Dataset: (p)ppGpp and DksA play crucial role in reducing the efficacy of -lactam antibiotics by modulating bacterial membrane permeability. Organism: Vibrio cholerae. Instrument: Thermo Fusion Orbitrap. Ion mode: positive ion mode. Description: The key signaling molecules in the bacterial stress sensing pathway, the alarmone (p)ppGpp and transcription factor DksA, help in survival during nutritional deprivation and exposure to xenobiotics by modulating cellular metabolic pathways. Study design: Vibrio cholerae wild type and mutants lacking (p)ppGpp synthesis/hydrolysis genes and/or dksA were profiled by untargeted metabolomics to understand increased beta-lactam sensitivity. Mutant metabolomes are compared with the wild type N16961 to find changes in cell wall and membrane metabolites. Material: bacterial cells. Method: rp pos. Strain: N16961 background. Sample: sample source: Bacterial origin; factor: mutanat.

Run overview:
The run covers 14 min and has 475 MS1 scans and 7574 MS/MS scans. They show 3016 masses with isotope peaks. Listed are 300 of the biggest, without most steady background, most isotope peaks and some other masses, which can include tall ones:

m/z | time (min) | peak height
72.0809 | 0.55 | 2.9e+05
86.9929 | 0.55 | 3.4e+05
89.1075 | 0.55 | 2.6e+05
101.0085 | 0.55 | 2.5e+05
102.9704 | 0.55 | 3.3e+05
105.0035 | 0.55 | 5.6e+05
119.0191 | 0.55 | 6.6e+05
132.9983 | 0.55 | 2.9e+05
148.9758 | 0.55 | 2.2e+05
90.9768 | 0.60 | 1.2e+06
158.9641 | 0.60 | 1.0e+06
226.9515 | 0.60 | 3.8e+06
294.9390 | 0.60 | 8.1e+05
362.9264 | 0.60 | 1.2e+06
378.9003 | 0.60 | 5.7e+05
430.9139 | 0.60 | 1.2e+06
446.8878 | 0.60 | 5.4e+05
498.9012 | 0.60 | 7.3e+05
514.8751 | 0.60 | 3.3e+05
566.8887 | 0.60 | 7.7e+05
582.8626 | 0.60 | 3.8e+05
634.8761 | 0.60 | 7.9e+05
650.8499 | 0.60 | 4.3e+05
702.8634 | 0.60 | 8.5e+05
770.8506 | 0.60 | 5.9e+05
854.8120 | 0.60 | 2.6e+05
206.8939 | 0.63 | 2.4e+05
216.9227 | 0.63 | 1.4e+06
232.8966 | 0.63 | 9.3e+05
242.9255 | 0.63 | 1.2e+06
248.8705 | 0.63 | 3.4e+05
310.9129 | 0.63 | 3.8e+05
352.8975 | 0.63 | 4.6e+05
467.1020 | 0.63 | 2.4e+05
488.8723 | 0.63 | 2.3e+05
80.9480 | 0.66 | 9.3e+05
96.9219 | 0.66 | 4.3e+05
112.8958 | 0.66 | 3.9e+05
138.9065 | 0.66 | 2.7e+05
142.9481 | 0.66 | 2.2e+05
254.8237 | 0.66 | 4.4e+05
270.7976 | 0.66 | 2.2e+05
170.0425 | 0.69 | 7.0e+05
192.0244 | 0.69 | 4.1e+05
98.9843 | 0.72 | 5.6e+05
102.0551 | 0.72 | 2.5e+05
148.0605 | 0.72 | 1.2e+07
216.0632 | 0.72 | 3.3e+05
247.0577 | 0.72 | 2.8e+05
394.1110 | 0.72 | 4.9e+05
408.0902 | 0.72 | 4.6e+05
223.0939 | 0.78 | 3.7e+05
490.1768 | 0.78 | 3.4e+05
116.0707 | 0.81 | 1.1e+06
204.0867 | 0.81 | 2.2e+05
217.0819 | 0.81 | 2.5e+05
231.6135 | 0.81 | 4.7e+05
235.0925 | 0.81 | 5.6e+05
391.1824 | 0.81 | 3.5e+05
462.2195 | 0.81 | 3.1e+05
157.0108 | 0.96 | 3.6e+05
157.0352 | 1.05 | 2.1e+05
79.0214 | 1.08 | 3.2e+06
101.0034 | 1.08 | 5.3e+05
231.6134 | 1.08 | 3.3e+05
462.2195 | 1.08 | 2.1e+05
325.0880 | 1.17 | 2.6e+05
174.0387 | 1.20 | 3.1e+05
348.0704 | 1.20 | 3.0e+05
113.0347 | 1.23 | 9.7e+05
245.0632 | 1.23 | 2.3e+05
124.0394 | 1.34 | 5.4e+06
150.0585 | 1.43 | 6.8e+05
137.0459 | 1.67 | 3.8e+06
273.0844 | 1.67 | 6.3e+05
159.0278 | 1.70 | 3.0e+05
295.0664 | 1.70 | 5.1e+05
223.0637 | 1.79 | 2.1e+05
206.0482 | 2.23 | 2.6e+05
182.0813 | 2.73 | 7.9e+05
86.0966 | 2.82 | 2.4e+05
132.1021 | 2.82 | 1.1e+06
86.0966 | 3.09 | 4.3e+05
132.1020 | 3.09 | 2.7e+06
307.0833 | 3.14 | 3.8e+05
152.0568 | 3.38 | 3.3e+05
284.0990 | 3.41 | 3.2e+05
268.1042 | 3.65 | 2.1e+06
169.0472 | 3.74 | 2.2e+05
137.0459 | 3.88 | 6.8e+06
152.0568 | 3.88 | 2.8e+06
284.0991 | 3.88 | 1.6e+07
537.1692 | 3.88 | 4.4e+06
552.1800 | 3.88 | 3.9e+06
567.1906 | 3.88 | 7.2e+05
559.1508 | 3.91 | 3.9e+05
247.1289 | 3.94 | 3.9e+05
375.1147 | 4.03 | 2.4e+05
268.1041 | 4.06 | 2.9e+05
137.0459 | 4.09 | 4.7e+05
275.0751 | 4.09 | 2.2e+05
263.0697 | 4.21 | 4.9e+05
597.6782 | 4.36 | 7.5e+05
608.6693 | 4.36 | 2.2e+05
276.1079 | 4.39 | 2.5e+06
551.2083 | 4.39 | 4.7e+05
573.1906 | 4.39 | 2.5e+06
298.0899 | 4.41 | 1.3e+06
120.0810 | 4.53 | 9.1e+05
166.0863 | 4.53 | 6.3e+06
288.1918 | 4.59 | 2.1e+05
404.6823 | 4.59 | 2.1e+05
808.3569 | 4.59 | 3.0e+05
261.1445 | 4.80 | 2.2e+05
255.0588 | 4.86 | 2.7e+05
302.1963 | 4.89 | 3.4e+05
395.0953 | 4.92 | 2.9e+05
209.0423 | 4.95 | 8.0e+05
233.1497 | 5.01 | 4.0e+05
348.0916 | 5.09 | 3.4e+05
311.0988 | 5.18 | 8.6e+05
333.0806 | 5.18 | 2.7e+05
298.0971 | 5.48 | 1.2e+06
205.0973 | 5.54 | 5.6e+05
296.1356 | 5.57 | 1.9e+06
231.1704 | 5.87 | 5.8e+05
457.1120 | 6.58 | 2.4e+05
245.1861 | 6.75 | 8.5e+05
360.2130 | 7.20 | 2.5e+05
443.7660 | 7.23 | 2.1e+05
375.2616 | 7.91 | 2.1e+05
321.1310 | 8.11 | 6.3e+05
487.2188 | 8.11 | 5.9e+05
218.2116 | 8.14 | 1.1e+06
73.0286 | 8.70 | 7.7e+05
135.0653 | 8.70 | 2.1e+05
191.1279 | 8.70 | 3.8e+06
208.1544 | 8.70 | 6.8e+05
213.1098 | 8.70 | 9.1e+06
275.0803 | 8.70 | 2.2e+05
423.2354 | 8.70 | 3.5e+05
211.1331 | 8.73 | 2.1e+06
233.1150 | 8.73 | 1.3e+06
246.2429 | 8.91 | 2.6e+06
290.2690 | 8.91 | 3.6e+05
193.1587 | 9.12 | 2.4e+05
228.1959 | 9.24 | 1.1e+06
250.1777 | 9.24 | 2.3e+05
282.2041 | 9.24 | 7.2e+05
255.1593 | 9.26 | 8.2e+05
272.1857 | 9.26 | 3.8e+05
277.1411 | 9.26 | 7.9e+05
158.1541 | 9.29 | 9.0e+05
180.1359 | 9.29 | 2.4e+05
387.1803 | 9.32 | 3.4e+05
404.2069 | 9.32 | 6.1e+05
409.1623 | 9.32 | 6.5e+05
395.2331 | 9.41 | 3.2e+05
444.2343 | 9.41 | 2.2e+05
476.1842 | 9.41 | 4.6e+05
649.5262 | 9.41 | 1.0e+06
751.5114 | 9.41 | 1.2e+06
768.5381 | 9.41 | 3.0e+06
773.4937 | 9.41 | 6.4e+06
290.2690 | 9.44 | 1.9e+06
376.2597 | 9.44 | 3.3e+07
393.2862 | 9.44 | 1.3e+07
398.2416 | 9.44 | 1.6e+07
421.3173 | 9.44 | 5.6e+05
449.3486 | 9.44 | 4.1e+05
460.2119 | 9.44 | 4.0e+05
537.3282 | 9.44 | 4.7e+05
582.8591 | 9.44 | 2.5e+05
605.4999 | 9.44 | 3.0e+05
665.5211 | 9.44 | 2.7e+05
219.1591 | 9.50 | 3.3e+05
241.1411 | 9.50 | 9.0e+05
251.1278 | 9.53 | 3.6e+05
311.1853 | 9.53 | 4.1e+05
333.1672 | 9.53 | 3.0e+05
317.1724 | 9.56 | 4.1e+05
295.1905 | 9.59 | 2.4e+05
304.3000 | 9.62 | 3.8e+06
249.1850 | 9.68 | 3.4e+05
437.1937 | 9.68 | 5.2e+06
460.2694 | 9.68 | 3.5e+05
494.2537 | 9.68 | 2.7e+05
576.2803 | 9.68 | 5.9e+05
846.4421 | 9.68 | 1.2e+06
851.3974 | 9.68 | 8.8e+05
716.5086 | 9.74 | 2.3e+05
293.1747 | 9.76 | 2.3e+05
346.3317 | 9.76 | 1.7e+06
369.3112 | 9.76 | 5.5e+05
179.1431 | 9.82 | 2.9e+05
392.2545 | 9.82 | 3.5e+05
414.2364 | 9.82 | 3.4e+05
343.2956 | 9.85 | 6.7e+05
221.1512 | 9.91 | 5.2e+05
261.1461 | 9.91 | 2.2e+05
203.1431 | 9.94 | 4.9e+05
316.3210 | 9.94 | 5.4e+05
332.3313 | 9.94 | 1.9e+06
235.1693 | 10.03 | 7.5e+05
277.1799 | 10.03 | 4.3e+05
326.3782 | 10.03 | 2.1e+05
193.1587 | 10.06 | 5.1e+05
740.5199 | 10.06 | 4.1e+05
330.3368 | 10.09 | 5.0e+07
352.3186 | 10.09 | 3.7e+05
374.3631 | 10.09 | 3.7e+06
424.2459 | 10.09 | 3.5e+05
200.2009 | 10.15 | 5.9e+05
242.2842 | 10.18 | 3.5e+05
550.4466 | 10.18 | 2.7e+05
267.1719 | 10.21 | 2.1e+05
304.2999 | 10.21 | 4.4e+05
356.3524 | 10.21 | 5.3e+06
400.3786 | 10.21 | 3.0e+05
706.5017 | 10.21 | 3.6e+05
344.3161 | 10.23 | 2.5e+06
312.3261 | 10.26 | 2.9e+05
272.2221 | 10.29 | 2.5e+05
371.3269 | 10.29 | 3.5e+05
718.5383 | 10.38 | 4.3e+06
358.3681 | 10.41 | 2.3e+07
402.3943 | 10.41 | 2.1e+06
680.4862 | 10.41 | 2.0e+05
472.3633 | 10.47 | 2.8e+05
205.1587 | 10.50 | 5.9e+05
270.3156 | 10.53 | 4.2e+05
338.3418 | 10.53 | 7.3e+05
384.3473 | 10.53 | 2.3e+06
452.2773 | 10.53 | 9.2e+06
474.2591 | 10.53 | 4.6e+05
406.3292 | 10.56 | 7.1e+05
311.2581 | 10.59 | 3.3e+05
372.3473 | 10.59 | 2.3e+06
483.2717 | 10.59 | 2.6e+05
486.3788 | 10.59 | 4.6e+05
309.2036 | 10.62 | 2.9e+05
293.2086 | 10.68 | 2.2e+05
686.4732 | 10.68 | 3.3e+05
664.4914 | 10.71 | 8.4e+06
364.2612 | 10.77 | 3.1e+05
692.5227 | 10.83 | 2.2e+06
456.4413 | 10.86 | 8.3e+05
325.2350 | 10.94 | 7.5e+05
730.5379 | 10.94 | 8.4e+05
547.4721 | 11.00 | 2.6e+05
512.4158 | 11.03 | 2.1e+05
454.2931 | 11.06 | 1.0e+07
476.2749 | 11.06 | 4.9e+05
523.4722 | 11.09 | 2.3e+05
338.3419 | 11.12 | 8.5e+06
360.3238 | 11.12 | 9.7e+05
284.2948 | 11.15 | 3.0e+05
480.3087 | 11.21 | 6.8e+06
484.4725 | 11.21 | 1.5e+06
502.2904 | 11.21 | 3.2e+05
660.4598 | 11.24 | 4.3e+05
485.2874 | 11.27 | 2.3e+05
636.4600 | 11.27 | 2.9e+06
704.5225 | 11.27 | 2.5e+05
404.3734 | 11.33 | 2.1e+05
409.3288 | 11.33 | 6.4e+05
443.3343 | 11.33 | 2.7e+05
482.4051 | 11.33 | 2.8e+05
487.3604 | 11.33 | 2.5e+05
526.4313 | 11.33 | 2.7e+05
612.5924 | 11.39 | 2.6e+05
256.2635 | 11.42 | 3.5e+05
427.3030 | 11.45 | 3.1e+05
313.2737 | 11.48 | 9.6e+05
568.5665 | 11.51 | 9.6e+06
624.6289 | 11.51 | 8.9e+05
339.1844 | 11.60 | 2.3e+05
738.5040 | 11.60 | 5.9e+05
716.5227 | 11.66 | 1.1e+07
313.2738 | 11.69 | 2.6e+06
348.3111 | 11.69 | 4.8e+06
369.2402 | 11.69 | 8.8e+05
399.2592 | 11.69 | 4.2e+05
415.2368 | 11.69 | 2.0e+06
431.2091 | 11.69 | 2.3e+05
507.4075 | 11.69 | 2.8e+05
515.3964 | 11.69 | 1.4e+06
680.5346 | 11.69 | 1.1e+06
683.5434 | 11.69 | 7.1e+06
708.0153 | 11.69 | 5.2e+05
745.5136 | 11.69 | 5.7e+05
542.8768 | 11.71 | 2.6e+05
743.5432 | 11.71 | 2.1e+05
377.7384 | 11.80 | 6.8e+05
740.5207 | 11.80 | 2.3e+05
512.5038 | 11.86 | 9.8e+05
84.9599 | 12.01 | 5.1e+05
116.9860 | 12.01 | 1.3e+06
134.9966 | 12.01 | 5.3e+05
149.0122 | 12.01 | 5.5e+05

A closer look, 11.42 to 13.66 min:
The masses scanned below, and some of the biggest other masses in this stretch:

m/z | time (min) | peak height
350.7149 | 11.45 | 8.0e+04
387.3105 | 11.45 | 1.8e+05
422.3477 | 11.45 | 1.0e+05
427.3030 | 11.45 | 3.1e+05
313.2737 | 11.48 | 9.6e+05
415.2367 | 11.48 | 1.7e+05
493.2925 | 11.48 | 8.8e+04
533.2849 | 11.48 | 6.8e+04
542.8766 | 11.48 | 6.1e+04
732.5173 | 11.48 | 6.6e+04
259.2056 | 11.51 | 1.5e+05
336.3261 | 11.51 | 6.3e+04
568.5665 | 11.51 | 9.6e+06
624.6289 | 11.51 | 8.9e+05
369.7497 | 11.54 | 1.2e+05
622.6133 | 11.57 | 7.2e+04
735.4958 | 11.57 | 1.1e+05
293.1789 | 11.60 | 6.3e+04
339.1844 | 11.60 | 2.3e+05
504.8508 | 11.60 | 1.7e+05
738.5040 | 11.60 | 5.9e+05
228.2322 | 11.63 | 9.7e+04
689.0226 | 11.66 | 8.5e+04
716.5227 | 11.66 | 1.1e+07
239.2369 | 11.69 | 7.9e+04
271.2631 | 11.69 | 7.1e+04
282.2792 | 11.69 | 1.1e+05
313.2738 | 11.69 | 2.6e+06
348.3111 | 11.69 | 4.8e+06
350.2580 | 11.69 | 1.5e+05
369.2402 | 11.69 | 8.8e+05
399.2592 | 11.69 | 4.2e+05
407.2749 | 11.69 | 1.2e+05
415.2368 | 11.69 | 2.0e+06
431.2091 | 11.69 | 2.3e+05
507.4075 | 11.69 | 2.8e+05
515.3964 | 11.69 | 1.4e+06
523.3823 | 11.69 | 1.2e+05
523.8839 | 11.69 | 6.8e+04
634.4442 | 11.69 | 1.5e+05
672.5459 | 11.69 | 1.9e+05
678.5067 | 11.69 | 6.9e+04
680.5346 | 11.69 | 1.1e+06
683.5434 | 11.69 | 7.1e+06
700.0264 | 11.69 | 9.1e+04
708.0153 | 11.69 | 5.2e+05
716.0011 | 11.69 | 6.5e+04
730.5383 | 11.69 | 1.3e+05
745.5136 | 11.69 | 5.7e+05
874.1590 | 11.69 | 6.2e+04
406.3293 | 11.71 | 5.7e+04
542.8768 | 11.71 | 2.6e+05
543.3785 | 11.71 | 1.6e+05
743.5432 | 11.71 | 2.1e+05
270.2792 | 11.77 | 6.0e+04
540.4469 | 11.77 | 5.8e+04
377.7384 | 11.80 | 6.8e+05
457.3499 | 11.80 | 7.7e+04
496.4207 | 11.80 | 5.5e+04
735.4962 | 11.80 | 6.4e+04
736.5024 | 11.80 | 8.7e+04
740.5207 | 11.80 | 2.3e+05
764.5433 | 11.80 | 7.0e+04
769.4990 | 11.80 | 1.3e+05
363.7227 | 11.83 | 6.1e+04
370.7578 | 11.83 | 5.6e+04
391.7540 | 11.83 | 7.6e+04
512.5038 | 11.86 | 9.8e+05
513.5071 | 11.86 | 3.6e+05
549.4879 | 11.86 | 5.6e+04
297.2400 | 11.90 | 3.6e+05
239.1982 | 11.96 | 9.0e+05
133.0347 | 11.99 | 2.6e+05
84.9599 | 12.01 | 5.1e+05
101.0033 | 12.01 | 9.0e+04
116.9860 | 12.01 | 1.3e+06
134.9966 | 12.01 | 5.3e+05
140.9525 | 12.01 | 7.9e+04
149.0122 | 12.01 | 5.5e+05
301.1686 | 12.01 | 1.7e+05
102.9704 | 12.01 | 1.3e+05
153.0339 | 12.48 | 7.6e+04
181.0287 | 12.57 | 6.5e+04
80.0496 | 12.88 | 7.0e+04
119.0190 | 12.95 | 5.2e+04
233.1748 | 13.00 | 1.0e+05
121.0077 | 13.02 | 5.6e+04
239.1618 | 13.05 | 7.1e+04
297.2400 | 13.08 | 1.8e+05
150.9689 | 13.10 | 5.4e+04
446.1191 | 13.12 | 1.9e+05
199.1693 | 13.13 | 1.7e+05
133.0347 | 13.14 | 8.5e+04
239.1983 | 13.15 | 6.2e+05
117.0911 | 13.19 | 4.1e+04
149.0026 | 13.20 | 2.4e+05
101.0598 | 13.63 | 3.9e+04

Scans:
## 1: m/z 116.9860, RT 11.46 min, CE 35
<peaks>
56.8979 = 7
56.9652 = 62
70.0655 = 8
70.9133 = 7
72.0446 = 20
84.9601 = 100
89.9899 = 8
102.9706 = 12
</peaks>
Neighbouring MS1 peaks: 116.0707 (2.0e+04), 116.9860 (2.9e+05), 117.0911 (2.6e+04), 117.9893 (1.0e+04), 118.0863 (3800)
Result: Reads as inorganic or metal-containing ion. (p = 0.80)

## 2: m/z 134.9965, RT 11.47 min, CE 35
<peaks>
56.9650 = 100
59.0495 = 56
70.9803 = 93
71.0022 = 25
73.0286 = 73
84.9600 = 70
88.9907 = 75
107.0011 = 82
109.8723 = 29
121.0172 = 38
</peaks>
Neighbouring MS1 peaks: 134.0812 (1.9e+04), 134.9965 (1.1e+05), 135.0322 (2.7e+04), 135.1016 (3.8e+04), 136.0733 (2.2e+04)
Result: Reads as metal adduct ion. (p = 0.85)

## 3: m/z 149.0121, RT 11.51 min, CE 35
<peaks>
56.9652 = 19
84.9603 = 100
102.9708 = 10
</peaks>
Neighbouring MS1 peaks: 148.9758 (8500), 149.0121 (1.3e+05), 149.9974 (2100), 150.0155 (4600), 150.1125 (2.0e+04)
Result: Likely calcium adduct ion: CaC3H9O4+. (p = 0.96)

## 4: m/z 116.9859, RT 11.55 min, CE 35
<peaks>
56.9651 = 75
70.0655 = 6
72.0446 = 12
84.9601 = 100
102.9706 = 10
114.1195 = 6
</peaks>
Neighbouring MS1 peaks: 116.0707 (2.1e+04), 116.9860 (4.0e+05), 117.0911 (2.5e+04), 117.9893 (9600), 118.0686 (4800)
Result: Reads as inorganic or metal-containing ion. (p = 0.80)

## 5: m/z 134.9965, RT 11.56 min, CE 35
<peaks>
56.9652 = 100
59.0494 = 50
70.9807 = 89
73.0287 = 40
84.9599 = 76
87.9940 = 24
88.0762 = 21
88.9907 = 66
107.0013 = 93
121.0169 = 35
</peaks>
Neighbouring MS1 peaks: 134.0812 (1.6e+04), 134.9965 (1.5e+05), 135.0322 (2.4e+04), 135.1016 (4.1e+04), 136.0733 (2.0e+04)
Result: Reads as metal adduct ion. (p = 0.85)

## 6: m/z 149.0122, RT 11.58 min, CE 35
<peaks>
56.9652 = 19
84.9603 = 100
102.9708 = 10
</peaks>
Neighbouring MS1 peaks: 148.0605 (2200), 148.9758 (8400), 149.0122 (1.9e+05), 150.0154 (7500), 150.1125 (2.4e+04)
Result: Likely calcium adduct ion: CaC3H9O4+. (p = 0.96)

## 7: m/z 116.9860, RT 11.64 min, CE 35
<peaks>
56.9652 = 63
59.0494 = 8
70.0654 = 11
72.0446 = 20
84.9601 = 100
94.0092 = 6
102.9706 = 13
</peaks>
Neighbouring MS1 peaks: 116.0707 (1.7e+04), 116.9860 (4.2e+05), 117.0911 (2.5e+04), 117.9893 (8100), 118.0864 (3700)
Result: Reads as inorganic or metal-containing ion. (p = 0.80)

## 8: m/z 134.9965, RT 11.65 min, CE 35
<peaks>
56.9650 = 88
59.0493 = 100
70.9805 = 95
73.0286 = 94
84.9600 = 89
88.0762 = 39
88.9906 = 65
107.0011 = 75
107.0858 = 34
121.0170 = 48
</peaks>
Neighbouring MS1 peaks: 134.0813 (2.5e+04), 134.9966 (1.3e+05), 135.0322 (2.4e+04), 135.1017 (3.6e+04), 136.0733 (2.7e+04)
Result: Reads as metal adduct ion. (p = 0.85)

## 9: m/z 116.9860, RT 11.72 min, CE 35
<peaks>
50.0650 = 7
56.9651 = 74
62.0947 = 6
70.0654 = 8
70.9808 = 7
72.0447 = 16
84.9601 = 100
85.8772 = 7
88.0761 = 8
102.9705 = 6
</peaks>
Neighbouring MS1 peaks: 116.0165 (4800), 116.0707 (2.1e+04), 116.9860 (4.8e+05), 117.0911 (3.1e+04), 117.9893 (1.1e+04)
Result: Reads as inorganic or metal-containing ion. (p = 0.80)

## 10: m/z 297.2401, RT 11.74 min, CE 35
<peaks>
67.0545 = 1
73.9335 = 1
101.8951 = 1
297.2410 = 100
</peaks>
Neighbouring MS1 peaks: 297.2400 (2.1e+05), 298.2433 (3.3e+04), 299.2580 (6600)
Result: Composition C16H34NaO3+; not identified further. This ion alone may not settle the call.

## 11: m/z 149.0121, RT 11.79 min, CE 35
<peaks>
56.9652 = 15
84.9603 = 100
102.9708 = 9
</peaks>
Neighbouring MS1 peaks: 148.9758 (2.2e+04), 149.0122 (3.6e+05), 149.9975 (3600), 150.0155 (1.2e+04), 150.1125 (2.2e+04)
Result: Likely calcium adduct ion: CaC3H9O4+. (p = 0.96)

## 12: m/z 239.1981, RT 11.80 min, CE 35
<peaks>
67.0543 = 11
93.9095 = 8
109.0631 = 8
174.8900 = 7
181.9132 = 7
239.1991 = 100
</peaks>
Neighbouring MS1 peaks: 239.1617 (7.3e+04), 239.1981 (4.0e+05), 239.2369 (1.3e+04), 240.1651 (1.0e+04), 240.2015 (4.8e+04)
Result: Tentatively Valeraldehyde dibutyl acetal, CCCCOC(CCCC)OCCCC (C13H28O2, [M+Na]+).

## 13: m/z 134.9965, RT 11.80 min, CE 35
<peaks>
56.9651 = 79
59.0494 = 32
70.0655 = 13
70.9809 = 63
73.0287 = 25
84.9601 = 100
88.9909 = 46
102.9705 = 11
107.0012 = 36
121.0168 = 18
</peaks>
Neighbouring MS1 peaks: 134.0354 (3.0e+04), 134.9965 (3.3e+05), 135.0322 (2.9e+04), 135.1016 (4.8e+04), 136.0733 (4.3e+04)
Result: Reads as metal adduct ion. (p = 0.85)

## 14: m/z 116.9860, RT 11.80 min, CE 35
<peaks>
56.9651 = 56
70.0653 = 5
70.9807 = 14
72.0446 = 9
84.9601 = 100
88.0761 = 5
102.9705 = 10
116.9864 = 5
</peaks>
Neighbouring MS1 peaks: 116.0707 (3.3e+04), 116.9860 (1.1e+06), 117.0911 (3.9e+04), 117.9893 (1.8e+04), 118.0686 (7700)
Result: Reads as inorganic or metal-containing ion. (p = 0.80)

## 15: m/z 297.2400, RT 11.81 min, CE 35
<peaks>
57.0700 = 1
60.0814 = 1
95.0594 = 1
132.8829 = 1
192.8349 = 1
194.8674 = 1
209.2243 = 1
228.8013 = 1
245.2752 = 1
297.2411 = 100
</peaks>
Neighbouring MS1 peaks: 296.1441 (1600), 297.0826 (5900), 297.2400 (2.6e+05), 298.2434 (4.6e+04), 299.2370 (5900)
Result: Composition C16H34NaO3+; not identified further. This ion alone may not settle the call.

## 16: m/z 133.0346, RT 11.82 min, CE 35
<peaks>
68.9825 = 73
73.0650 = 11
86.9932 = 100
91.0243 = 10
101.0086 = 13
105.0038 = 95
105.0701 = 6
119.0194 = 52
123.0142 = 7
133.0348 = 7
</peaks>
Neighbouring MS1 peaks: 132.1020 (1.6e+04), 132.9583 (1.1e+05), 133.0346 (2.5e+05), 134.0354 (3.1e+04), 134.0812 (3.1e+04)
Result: Likely magnesium adduct ion: MgC3H9O4+. (p = 0.97)

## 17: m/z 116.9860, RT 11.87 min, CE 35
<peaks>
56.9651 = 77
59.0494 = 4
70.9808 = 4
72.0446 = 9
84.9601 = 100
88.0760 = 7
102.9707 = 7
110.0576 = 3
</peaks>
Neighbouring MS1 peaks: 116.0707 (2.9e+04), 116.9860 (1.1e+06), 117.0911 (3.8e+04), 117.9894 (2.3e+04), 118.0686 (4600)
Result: Reads as inorganic or metal-containing ion. (p = 0.80)

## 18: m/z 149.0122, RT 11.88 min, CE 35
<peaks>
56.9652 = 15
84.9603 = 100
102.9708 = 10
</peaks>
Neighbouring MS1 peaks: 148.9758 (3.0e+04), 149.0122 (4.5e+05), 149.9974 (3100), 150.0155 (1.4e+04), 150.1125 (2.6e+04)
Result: Likely calcium adduct ion: CaC3H9O4+. (p = 0.96)

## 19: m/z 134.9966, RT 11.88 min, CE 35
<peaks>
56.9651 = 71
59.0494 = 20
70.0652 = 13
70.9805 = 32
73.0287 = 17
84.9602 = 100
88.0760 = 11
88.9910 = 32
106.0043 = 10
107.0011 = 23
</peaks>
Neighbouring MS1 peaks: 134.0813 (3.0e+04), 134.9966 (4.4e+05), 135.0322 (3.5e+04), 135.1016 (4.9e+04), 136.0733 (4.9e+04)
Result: Reads as metal adduct ion. (p = 0.85)

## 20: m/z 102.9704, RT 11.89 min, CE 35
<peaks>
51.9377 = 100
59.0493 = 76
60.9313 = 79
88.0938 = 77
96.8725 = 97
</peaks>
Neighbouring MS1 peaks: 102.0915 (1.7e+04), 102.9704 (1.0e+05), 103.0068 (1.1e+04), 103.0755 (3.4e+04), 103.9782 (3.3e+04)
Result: Reads as inorganic or metal-containing ion. (p = 0.65)

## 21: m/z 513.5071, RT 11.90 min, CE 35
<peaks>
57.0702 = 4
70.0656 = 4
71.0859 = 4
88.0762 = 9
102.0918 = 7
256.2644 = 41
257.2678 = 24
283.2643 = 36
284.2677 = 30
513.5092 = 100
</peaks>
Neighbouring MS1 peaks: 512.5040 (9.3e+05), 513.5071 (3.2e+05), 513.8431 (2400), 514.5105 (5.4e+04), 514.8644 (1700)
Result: Composition C32H66NO3+; not identified further. What was isolated is the M+1 isotope of that ion. (p = 0.91)

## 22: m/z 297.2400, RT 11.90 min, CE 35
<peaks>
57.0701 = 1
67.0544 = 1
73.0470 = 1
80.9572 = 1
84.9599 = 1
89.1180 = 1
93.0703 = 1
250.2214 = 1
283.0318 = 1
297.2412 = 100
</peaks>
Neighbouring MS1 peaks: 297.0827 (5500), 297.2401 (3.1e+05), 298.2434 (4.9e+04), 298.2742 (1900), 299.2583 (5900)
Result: Composition C16H34NaO3+; not identified further. This ion alone may not settle the call.

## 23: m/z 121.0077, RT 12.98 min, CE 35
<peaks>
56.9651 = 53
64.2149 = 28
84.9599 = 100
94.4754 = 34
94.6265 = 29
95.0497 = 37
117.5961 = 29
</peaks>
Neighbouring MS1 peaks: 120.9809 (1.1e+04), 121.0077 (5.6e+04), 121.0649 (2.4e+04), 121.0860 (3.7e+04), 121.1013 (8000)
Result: Likely calcium adduct ion: CaC4H5N2+. A better scan would help confirm this. (p = 0.90) The spectrum may be mixed.

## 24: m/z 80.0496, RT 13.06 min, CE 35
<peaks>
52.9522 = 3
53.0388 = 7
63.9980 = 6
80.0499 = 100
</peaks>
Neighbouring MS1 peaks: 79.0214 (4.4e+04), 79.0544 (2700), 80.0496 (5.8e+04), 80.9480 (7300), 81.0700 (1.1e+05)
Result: Composition C5H6N+; not identified further.

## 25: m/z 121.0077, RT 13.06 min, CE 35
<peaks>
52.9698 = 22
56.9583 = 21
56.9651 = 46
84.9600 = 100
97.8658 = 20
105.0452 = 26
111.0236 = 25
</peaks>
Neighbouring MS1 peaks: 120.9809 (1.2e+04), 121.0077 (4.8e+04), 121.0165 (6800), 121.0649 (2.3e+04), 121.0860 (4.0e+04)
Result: Likely calcium adduct ion: CaC4H5N2+. (p = 0.74) The spectrum may be mixed.

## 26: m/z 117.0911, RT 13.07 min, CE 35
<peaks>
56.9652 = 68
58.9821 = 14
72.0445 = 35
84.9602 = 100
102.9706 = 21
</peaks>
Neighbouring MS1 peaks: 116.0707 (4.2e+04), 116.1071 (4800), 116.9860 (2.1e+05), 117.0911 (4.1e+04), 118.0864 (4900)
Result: C6H13O2+; most likely C6H12O2 as [M+H]+. No structure assigned. Much of the strong signal is not assigned to this ion. The spectrum may be mixed.

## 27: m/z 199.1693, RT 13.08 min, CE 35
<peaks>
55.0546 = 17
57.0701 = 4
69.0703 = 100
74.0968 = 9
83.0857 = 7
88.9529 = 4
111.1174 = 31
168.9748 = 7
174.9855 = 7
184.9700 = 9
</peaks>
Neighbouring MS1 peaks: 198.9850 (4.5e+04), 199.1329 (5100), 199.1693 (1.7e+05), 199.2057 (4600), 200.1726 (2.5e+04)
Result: C12H23O2+; most likely C12H22O2 as [M+H]+. No structure assigned. (p = 0.87).
Peak assignments:
  55.0546 C4H7+
  69.0703 C5H9+
  83.0857 C6H11+
  111.1174 C8H15+ (C4H8O2 lost)

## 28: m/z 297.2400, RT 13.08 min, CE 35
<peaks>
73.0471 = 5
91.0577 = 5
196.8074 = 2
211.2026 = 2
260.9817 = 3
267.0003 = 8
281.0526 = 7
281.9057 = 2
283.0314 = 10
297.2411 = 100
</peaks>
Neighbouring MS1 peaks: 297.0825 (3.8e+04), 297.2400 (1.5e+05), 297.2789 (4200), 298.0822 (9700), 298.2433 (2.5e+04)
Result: Composition C16H34NaO3+; not identified further. This ion alone may not settle the call.

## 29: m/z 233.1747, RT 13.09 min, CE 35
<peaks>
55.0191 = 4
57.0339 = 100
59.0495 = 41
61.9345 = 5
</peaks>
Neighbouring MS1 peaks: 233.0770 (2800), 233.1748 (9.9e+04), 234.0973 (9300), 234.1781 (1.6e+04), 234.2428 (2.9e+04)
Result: Tentative composition C12H25O4+. (p = 0.88).
Structure candidates, most likely first:
  3-[3-(3-prop-2-enoxypropoxy)propoxy]propan-1-ol, C=CCOCCCOCCCOCCCO as [M+H]+, p=5%
  Tetrapropylene glycol, CC(O)COC(C)COC(C)COC(C)CO as [M+H-H2O]+, p=5%
  4-butoxy-1,1-diethoxybutan-2-one, CCCCOCCC(=O)C(OCC)OCC as [M+H]+, p=3%
  CC=COC(C)COCC(C)OCC(C)O as [M+H]+ (in silico), p=3%
  none of these, p=84%
Peak assignments:
  57.0339 C3H5O+
  59.0495 C3H7O+

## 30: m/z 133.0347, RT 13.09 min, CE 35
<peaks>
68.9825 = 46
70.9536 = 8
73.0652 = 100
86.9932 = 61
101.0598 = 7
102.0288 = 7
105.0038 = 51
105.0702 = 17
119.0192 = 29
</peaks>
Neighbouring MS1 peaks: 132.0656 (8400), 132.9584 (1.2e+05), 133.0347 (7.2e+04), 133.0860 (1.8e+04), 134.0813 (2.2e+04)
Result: Likely magnesium adduct ion: MgC3H9O4+. (p = 0.97) The spectrum may be mixed.

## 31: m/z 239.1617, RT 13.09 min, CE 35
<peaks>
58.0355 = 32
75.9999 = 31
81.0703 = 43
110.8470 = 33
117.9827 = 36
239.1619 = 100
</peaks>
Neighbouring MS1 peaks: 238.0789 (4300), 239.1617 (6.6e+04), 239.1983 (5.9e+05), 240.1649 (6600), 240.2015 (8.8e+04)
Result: Reads as siloxane background ion. A better scan would help confirm this. (p = 0.93) The spectrum may be mixed.

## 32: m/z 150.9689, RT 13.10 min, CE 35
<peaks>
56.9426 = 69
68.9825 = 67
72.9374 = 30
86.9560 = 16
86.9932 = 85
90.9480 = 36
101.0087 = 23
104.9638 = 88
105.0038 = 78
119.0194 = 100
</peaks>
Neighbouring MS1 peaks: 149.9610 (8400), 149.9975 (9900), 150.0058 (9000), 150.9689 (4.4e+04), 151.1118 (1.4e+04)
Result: Likely iron adduct ion: FeC2H7O4+. (p = 0.97)

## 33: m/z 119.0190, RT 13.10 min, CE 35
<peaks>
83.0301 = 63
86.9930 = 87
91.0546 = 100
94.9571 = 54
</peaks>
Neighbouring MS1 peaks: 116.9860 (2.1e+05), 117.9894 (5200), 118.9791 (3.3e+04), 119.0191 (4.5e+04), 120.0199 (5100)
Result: Likely magnesium adduct ion: MgC2H7O4+. A better scan would help confirm this. (p = 0.73)

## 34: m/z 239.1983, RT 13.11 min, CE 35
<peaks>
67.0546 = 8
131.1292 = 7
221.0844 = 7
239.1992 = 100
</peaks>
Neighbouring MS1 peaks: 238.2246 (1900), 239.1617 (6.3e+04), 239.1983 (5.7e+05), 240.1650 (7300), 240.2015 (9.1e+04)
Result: Composition C13H28NaO2+; not identified further. This ion alone may not settle the call.

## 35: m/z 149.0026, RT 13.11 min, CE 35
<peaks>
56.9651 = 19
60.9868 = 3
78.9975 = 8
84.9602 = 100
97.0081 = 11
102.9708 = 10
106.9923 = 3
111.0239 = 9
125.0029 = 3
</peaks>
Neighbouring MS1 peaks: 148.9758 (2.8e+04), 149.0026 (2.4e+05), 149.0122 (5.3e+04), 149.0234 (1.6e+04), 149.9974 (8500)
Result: Likely calcium adduct ion: CaC5H5N2O+. (p = 0.70)

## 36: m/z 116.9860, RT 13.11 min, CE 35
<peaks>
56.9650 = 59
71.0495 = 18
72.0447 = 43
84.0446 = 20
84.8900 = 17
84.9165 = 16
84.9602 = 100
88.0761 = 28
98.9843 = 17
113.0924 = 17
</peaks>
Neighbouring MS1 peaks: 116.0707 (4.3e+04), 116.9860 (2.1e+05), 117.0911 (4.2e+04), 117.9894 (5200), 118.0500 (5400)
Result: Reads as inorganic or metal-containing ion. A better scan would help confirm this. (p = 0.78)

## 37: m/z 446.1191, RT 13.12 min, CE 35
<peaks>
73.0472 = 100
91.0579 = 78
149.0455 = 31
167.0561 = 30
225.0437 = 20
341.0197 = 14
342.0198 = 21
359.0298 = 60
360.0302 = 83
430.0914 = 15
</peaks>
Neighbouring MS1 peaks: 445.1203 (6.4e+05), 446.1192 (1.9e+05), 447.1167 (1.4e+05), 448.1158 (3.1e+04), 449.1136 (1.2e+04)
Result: Reads as siloxane background ion. (p = 0.95)

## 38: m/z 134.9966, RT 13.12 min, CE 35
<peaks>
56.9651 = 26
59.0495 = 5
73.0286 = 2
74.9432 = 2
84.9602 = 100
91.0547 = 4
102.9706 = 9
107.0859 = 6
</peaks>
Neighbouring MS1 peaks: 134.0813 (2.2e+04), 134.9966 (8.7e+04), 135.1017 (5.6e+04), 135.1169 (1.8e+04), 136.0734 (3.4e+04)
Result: Reads as inorganic or metal-containing ion. (p = 0.80) The spectrum may be mixed.

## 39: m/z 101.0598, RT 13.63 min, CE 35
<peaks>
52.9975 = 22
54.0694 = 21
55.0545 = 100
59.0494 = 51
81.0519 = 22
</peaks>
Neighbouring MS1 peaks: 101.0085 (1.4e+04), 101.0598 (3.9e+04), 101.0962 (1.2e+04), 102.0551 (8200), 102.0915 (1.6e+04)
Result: C5H9O2+; most likely C5H8O2 as [M+H]+. No structure assigned. (p = 0.77).
Structure candidates for C5H8O2 [M+H]+, most likely first:
  CCC(=O)C(C)=O, p=33%
  Allyl acetate, C=CCOC(C)=O, p=9%
  Acetylacetone, CC(=O)CC(C)=O, p=9%
  none of these, p=49%
Peak assignments:
  55.0545 C4H7+ (CH2O2 lost)
  59.0494 C3H7O+ (C2H2O lost)

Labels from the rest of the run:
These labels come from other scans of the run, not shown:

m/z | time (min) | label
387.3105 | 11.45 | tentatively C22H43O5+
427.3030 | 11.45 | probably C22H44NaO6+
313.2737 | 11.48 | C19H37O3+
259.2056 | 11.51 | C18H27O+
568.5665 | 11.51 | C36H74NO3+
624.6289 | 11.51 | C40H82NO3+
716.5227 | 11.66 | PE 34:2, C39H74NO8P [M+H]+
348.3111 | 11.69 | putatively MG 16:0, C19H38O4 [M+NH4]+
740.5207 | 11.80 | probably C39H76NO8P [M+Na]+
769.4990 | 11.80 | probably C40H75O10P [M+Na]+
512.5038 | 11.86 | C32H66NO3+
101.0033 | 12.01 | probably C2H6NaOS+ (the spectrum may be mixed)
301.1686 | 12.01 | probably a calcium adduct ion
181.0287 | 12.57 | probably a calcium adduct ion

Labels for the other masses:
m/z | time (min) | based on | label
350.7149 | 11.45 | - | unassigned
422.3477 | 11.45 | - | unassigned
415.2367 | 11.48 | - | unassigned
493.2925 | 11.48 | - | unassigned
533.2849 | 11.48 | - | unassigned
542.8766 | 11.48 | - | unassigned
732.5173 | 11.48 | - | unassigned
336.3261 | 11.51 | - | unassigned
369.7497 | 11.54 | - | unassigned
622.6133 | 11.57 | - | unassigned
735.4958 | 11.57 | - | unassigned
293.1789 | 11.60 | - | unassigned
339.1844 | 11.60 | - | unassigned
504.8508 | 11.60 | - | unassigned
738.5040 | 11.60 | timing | probably [M+Na]+ of the molecule that gives 716.5227 (PE 34:2)
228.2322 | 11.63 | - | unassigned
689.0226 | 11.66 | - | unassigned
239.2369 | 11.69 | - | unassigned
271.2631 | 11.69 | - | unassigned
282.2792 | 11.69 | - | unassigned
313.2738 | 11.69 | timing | probably [M+H-H2O]+ of the molecule that gives 348.3111 (putatively MG 16:0)
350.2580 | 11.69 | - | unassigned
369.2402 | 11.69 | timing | probably [M+K]+ of the molecule that gives 348.3111 (putatively MG 16:0)
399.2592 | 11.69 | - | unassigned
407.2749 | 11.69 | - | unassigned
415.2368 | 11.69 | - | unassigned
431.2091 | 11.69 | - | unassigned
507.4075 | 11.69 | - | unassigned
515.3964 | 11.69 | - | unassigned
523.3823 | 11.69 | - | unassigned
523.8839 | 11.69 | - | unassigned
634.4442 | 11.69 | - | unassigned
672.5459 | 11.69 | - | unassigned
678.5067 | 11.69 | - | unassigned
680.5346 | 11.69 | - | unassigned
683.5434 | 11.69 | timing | probably [2M+Na]+ of the molecule that gives 348.3111 (putatively MG 16:0)
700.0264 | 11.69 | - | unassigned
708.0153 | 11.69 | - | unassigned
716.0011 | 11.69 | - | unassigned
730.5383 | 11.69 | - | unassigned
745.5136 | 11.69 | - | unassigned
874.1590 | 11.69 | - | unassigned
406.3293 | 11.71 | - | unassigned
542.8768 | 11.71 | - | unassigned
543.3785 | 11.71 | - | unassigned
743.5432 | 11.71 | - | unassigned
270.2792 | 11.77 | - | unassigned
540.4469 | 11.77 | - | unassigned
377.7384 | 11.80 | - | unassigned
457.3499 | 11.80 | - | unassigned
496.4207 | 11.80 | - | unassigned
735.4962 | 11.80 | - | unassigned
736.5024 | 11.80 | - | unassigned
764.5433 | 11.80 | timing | probably [M+NH4]+ of the molecule that gives 769.4990 (C40H75O10P)
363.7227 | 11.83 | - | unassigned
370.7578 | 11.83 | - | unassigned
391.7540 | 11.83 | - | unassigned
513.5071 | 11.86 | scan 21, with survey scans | probably an isotope peak of 512.5038
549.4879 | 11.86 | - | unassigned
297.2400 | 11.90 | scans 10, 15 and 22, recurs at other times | probably C16H34NaO3+ (perhaps background, or a peak's tail)
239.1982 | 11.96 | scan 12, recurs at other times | tentatively Valeraldehyde dibutyl acetal, C13H28O2 [M+Na]+ (perhaps background, or a peak's tail)
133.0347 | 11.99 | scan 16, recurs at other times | probably a magnesium adduct ion (perhaps background, or a peak's tail)
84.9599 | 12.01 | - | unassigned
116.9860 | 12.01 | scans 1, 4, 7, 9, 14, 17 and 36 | probably an inorganic or metal-containing ion
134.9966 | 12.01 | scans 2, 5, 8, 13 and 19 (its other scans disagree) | probably a metal adduct ion
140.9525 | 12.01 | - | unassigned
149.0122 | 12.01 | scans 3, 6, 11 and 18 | probably a calcium adduct ion
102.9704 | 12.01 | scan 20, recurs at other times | probably an inorganic or metal-containing ion (perhaps background, or a peak's tail)
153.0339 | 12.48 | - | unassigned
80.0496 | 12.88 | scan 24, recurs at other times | probably C5H6N+ (perhaps background, or a peak's tail)
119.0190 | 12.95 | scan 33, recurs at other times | probably a magnesium adduct ion (perhaps background, or a peak's tail)
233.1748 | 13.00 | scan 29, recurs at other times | tentatively C12H25O4+ (perhaps background, or a peak's tail)
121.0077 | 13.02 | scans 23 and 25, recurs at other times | probably a calcium adduct ion (perhaps background, or a peak's tail)
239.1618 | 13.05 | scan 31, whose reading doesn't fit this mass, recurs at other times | unassigned (perhaps background, or a peak's tail)
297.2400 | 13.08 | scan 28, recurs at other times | probably C16H34NaO3+ (perhaps background, or a peak's tail)
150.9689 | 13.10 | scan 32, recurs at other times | probably an iron adduct ion (perhaps background, or a peak's tail)
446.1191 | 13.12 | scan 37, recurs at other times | probably a siloxane background ion (perhaps background, or a peak's tail)
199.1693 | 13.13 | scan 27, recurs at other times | probably C12H22O2 [M+H]+ (perhaps background, or a peak's tail)
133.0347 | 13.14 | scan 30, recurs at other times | probably a magnesium adduct ion (perhaps background, or a peak's tail)
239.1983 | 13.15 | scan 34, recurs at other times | probably C13H28NaO2+ (perhaps background, or a peak's tail)
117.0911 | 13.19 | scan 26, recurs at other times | probably C6H12O2 [M+H]+ (the spectrum may be mixed) (perhaps background, or a peak's tail)
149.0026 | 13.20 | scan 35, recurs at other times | probably a calcium adduct ion (perhaps background, or a peak's tail)
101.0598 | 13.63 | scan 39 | probably C5H8O2 [M+H]+

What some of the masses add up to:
- At 11.66 min, 2 masses probably come from one molecule, PE 34:2 (C39H74NO8P): 716.5227 [M+H]+ and 738.5040 [M+Na]+.
- At 11.69 min, 4 masses probably come from one molecule, putatively MG 16:0 (C19H38O4): 348.3111 [M+NH4]+, 369.2402 [M+K]+, 313.2738 [M+H-H2O]+ and 683.5434 [2M+Na]+.
- At 11.80 min, 2 masses probably come from one molecule, C40H75O10P: 769.4990 [M+Na]+ and 764.5433 [M+NH4]+.